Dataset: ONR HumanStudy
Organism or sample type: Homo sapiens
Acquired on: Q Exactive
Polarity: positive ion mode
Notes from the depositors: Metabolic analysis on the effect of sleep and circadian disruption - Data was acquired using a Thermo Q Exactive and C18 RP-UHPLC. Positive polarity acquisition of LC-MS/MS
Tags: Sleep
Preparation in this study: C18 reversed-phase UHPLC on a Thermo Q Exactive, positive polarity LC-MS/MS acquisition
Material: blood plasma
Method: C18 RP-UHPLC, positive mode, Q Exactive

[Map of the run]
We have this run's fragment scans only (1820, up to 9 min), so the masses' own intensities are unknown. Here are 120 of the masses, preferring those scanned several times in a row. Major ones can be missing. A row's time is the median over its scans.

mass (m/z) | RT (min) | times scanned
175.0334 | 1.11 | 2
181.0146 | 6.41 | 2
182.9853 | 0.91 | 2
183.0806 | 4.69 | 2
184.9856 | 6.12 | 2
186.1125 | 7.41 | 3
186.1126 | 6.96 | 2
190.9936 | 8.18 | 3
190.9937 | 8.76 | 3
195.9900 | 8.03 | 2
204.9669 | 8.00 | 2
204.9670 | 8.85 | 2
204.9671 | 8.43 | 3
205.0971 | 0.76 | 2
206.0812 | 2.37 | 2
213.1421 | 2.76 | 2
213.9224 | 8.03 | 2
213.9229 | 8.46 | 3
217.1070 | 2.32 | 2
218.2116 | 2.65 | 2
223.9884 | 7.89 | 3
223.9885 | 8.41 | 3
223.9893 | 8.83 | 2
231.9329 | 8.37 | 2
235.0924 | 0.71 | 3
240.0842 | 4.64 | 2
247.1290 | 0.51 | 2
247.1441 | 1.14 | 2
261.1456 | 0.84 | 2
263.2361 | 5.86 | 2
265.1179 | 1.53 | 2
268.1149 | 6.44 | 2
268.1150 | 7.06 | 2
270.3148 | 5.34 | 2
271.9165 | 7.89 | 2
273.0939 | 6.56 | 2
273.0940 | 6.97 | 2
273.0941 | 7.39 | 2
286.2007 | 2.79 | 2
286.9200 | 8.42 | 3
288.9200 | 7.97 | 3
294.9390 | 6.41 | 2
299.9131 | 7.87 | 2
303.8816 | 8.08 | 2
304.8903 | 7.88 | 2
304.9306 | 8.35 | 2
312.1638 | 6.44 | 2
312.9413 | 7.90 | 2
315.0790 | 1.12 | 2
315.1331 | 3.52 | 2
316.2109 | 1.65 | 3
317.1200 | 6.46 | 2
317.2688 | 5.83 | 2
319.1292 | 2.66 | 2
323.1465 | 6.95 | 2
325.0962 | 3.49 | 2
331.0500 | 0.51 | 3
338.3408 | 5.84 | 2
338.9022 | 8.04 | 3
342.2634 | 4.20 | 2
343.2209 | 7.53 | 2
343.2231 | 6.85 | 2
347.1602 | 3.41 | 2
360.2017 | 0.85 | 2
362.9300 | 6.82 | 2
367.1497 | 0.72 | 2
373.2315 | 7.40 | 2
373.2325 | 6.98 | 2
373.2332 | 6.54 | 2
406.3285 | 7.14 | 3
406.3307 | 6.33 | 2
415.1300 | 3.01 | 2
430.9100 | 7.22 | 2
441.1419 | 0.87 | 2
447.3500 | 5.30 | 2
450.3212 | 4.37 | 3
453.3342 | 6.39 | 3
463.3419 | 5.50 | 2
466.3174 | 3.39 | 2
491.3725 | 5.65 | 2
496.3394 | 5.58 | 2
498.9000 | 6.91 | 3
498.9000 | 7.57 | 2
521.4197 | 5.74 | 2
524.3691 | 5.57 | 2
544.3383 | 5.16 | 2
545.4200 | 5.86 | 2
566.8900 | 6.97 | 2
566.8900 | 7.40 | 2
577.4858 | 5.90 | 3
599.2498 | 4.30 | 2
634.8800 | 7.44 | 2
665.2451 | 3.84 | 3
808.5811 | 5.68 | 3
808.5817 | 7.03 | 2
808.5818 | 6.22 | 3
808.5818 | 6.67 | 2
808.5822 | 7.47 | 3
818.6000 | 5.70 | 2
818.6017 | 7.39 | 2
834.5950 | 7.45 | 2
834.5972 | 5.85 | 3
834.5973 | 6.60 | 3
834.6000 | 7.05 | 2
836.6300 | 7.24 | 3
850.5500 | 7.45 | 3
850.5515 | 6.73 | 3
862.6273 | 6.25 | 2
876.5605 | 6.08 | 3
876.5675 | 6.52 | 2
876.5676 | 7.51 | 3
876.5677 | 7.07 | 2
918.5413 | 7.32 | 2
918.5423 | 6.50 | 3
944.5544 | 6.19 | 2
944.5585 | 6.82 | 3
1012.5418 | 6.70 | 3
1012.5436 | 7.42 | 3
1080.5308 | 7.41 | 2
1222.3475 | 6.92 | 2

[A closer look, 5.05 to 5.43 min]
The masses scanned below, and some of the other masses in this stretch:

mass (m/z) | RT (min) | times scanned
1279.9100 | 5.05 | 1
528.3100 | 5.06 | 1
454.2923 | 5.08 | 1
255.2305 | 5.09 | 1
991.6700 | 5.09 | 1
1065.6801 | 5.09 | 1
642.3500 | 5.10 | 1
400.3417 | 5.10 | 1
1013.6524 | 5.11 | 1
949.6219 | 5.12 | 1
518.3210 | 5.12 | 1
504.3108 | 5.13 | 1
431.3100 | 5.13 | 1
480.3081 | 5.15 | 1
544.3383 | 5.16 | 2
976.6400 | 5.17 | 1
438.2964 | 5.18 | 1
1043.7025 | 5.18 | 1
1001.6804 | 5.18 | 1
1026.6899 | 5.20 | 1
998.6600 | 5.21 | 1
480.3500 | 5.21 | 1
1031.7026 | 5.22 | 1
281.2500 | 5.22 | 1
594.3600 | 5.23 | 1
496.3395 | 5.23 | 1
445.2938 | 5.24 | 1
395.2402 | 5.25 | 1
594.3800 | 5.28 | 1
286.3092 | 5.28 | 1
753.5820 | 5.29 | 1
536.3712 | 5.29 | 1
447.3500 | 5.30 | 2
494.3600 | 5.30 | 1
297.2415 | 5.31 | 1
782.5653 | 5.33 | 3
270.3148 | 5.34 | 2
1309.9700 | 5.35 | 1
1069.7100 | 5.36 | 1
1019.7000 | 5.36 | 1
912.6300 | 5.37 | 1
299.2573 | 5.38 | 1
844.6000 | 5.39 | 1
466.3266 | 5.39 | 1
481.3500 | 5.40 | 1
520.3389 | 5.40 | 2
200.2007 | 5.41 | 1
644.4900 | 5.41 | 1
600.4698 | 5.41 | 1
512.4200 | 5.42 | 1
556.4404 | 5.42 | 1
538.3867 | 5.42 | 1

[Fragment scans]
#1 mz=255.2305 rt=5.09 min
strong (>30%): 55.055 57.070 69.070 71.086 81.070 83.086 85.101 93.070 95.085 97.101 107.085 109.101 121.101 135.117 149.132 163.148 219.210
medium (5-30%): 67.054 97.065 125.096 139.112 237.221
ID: Composition C16H31O2+; not identified further. (p = 1.00). Likely class: Fatty Acyls.
Peak formulas, by exact mass:
  55.055 C4H7+
  57.070 C4H9+
  67.054 C5H7+
  69.070 C5H9+
  71.086 C5H11+
  81.070 C6H9+
  83.086 C6H11+
  85.101 C6H13+
  93.070 C7H9+
  95.085 C7H11+
  97.065 C6H9O+
  97.101 C7H13+
  107.085 C8H11+
  109.101 C8H13+
  121.101 C9H13+
  125.096 C8H13O+
  135.117 C10H15+
  139.112 C9H15O+
  219.210 C16H27+ loss of 2 H2O
  237.221 C16H29O+ loss of H2O

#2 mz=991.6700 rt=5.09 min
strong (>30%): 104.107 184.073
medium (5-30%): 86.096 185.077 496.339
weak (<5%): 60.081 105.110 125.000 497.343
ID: Composition C48H101N2O14P2+; not identified further. (p = 0.98).
Peak formulas, by exact mass:
  60.081 C3H10N+
  86.096 C5H12N+
  104.107 C5H14NO+
  125.000 C2H6O4P+
  184.073 C5H15NO4P+

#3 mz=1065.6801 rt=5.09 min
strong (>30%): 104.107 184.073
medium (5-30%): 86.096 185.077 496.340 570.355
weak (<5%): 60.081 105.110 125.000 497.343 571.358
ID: Probably LPC 18:1, C26H52NO7P, as [2M+Na]+. This ion alone may not settle the call. (p = 0.87).
Peak formulas, by exact mass:
  86.096 C5H12N+
  104.107 C5H14NO+

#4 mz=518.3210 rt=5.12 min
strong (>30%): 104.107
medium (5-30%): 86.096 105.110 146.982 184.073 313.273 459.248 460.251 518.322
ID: [M+Na]+ of LPC 16:0, C24H50NO7P; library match, given at the level the spectrum supports.
Peak formulas, by exact mass:
  86.096 C5H12N+
  104.107 C5H14NO+
  146.982 C2H5NaO4P+
  313.273 C19H37O3+
  459.248 C21H41NaO7P+ loss of C3H9N
  518.322 precursor

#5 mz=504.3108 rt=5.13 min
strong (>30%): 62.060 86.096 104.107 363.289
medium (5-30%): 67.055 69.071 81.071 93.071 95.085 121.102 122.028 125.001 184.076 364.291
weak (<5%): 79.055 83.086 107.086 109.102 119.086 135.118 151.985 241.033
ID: Composition C25H47NO7P+; not identified further. (p = 1.00). Likely class: Glycerophospholipids.
Peak formulas, by exact mass:
  62.060 C2H8NO+
  67.055 C5H7+
  69.071 C5H9+
  81.071 C6H9+
  86.096 C5H12N+
  93.071 C7H9+
  95.085 C7H11+
  104.107 C5H14NO+
  107.086 C8H11+
  184.076 C12H10NO+
  363.289 C23H39O3+

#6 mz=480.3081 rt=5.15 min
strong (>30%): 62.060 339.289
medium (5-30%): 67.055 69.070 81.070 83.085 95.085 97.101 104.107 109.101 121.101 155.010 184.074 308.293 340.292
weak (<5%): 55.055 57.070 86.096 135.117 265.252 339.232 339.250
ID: Composition C23H47NO7P+; not identified further. (p = 1.00).
Peak formulas, by exact mass:
  55.055 C4H7+
  62.060 C2H8NO+
  67.055 C5H7+
  69.070 C5H9+
  81.070 C6H9+
  83.085 C6H11+
  86.096 C5H12N+
  95.085 C7H11+
  97.101 C7H13+
  104.107 C5H14NO+
  109.101 C8H13+
  121.101 C9H13+
  135.117 C10H15+
  155.010 C3H8O5P+
  184.074 C5H15NO4P+
  308.293 C20H38NO+
  339.289 C21H39O3+

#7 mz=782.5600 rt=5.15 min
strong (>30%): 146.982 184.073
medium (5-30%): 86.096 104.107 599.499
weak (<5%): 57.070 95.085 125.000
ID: Composition C42H82NNaO8P+; not identified further. (p = 0.95). Likely class: Glycerophospholipids.
Peak formulas, by exact mass:
  86.096 C5H12N+
  104.107 C5H14NO+
  146.982 C2H5NaO4P+

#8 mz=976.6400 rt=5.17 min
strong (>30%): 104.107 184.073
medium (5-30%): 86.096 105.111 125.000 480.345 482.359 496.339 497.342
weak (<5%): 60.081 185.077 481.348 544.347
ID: Tentatively the lipid LPE 18:1 (C23H46NO7P, [2M+NH4]+). This ion alone may not settle the call. (p = 0.69).
Peak formulas, by exact mass:
  86.096 C5H12N+
  104.107 C5H14NO+
  125.000 C2H6O4P+
  184.073 C5H15NO4P+

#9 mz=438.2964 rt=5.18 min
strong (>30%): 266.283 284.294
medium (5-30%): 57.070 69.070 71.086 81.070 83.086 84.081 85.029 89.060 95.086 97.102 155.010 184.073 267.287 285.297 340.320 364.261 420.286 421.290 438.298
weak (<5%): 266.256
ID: Level 3: C21H44NO6P | [M+H]+ | LPE O-16:1 or isomer. The chain is known only by its carbons and double bonds.
Peak formulas, by exact mass:
  81.070 C6H9+
  83.086 C6H11+
  84.081 C5H10N+
  95.086 C7H11+
  97.102 C7H13+
  155.010 C3H8O5P+
  266.283 C18H36N+
  284.294 C18H38NO+
  364.261 C18H39NO4P+ loss of C3H6O2
  420.286 C21H43NO5P+ loss of H2O
  438.298 precursor

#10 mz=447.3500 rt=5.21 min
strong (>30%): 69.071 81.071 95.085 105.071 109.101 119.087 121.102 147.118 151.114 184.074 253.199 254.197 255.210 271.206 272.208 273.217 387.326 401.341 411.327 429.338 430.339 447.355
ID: Neutral losses: H2O to 429.338, 2 H2O to 411.327. Small ions: 109.101 C8H13+, 105.071 C8H9+, 95.085 C7H11+, 81.071 C6H9+, 69.071 C5H9+.

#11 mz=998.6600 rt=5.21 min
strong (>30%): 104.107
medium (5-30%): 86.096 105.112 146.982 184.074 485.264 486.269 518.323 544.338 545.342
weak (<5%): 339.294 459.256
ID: Small ions: 104.107 C5H14NO+, 86.096 C5H12N+. Often a marker: 104.107 (choline); isomers are possible.

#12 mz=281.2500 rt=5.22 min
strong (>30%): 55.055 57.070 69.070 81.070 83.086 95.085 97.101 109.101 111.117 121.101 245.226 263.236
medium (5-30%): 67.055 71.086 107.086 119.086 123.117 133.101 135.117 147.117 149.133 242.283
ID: Small ions: 81.070 C6H9+, 71.086 C5H11+, 69.070 C5H9+, 67.055 C5H7+, 57.070 C4H9+, 55.055 C4H7+.

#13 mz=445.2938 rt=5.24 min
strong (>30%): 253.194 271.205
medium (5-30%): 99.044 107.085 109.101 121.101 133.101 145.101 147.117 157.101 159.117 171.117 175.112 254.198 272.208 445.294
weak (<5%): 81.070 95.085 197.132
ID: C27H41O5+; most likely C27H40O5 as [M+H]+. No structure assigned. (p = 0.98).
Peak formulas, by exact mass:
  95.085 C7H11+
  99.044 C5H7O2+
  107.085 C8H11+
  109.101 C8H13+
  121.101 C9H13+
  133.101 C10H13+
  145.101 C11H13+
  147.117 C11H15+
  157.101 C12H13+
  159.117 C12H15+
  171.117 C13H15+
  175.112 C12H15O+
  197.132 C15H17+
  253.194 C19H25+
  271.205 C19H27O+
  445.294 precursor

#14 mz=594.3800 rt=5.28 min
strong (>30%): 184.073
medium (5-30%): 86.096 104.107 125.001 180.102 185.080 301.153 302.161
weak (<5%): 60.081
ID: Probably PC 21:1;O, C29H57NO9P, as [M]+. (p = 0.81).
Peak formulas, by exact mass:
  86.096 C5H12N+
  104.107 C5H14NO+
  180.102 C10H14NO2+
  184.073 C5H15NO4P+
  185.080 C9H13O4+
  301.153 C14H23NO6+•
  302.161 C14H24NO6+

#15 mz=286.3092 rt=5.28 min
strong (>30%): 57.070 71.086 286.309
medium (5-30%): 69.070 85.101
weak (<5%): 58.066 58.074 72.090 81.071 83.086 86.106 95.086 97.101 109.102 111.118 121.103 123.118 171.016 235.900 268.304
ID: Composition C18H40NO+; not identified further. (p = 1.00).
Peak formulas, by exact mass:
  57.070 C4H9+
  69.070 C5H9+
  71.086 C5H11+
  83.086 C6H11+
  85.101 C6H13+
  95.086 C7H11+
  97.101 C7H13+
  286.309 precursor

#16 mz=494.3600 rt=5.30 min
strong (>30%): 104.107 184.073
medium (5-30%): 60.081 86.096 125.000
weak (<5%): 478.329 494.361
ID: [M+H]+ of LPC O-17:1, C25H52NO6P. (p = 0.92).
Peak formulas, by exact mass:
  60.081 C3H10N+
  86.096 C5H12N+
  104.107 C5H14NO+
  125.000 C2H6O4P+
  184.073 C5H15NO4P+
  478.329 C24H49NO6P+ loss of CH4
  494.361 precursor

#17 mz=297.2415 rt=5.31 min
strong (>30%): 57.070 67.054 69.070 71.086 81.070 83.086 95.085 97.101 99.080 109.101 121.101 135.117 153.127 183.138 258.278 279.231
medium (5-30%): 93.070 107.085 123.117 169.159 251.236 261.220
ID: Composition C18H33O3+; not identified further. (p = 1.00).
Peak formulas, by exact mass:
  57.070 C4H9+
  67.054 C5H7+
  69.070 C5H9+
  71.086 C5H11+
  81.070 C6H9+
  83.086 C6H11+
  93.070 C7H9+
  95.085 C7H11+
  97.101 C7H13+
  99.080 C6H11O+
  107.085 C8H11+
  109.101 C8H13+
  121.101 C9H13+
  123.117 C9H15+
  135.117 C10H15+
  153.127 C10H17O+
  169.159 C11H21O+
  183.138 C11H19O2+
  251.236 C17H31O+ loss of CH2O2
  261.220 C18H29O+ loss of 2 H2O
  279.231 C18H31O2+ loss of H2O

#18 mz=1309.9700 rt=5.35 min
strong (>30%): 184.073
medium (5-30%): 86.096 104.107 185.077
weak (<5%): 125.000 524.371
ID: Small ions: 104.107 C5H14NO+, 86.096 C5H12N+. Often a marker: 104.107 (choline); isomers are possible.

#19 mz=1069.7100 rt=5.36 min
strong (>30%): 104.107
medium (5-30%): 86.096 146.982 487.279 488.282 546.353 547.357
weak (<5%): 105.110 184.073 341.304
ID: Composition C52H108N2NaO14P2+; not identified further. (p = 0.99).
Peak formulas, by exact mass:
  86.096 C5H12N+
  104.107 C5H14NO+
  146.982 C2H5NaO4P+

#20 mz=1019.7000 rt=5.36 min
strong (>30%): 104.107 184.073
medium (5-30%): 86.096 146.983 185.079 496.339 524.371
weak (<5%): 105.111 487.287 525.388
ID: Small ions: 104.107 C5H14NO+, 86.096 C5H12N+. Often a marker: 104.107 (choline); isomers are possible.

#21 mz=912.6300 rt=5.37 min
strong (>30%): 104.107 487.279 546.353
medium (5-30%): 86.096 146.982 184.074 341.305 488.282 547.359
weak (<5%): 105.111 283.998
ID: Small ions: 104.107 C5H14NO+, 86.096 C5H12N+. Often a marker: 104.107 (choline); isomers are possible.

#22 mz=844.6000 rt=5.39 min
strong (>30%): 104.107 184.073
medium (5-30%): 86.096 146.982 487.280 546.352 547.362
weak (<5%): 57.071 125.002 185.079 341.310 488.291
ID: Small ions: 104.107 C5H14NO+, 86.096 C5H12N+. Often a marker: 104.107 (choline); isomers are possible.

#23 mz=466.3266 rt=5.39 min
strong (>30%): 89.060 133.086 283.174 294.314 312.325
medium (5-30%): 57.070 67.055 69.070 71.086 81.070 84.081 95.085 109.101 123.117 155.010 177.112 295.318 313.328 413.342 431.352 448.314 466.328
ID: Probably LPE O-18:1, C23H48NO6P, as [M+H]+. (p = 0.80).
Peak formulas, by exact mass:
  57.070 C4H9+
  67.055 C5H7+
  69.070 C5H9+
  71.086 C5H11+
  81.070 C6H9+
  84.081 C5H10N+
  95.085 C7H11+
  109.101 C8H13+
  123.117 C9H15+
  155.010 C3H8O5P+
  294.314 C20H40N+
  312.325 C20H42NO+
  466.328 precursor

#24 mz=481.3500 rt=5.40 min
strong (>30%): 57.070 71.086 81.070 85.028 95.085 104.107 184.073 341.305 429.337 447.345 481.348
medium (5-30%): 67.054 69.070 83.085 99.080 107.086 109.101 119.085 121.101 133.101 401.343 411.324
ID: Small ions: 133.101 C10H13+, 121.101 C9H13+, 119.085 C9H11+, 109.101 C8H13+, 107.086 C8H11+, 104.107 C5H14NO+, 95.085 C7H11+, 85.028 C4H5O2+, 83.085 C6H11+, 81.070 C6H9+, 71.086 C5H11+, 69.070 C5H9+, 67.054 C5H7+, 57.070 C4H9+. Often a marker: 104.107 (choline); isomers are possible.

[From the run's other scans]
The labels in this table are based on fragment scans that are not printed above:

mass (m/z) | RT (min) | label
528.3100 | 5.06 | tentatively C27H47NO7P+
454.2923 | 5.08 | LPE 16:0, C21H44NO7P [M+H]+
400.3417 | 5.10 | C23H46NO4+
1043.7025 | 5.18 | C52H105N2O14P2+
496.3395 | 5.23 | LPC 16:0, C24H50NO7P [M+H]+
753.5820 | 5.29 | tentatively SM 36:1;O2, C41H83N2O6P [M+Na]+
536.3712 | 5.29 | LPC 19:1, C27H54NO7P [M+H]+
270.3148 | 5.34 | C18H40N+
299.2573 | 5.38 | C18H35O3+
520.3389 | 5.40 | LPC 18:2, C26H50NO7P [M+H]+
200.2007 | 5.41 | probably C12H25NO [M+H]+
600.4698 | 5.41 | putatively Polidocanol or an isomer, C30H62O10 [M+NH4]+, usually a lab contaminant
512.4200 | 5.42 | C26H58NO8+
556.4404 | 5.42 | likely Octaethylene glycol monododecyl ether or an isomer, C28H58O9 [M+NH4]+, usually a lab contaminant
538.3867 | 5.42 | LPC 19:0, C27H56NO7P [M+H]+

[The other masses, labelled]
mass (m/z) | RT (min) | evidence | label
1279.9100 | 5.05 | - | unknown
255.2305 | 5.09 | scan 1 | C16H31O2+
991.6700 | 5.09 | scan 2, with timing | probably [2M+H]+ of the molecule that gives 518.3210 (putatively LPC 16:0)
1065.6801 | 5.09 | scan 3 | likely LPC 18:1, C26H52NO7P [2M+Na]+
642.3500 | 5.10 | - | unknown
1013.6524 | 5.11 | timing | probably [2M+Na]+ of the molecule that gives 518.3210 (putatively LPC 16:0)
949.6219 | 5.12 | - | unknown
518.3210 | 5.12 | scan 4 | putatively LPC 16:0, C24H50NO7P [M+Na]+
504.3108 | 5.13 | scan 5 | C25H47NO7P+
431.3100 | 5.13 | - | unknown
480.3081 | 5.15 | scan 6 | C23H47NO7P+
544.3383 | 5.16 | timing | probably [M+Na]+ of the molecule that gives 1065.6801 (likely LPC 18:1)
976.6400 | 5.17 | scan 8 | tentatively LPE 18:1, C23H46NO7P [2M+NH4]+
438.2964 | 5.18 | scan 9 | tentatively LPE O-16:1 or an isomer, C21H44NO6P [M+H]+
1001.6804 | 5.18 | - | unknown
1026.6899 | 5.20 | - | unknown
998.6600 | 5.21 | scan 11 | unknown
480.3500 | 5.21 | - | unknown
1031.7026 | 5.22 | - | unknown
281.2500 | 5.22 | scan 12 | unknown
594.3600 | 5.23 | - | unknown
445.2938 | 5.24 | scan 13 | probably C27H40O5 [M+H]+
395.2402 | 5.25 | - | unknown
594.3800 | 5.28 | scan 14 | likely PC 21:1;O, C29H57NO9P [M]+
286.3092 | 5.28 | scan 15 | C18H40NO+
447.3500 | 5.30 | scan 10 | unknown
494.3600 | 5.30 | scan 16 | LPC O-17:1, C25H52NO6P [M+H]+
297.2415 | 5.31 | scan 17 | C18H33O3+
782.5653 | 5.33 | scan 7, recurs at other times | C42H82NNaO8P+ (perhaps background, or a peak's tail)
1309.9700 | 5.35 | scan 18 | unknown
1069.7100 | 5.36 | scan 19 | C52H108N2NaO14P2+
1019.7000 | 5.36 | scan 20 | unknown
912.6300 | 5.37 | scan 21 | unknown
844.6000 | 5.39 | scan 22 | unknown
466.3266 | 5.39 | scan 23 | likely LPE O-18:1, C23H48NO6P [M+H]+
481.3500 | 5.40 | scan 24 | unknown
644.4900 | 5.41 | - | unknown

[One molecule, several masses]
- At 5.09 min, 2 masses probably come from one molecule, likely LPC 18:1 (C26H52NO7P): 1065.6801 [2M+Na]+ and 544.3383 [M+Na]+.
- At 5.12 min, 3 masses probably come from one molecule, putatively LPC 16:0 (C24H50NO7P): 518.3210 [M+Na]+, 991.6700 [2M+H]+ and 1013.6524 [2M+Na]+.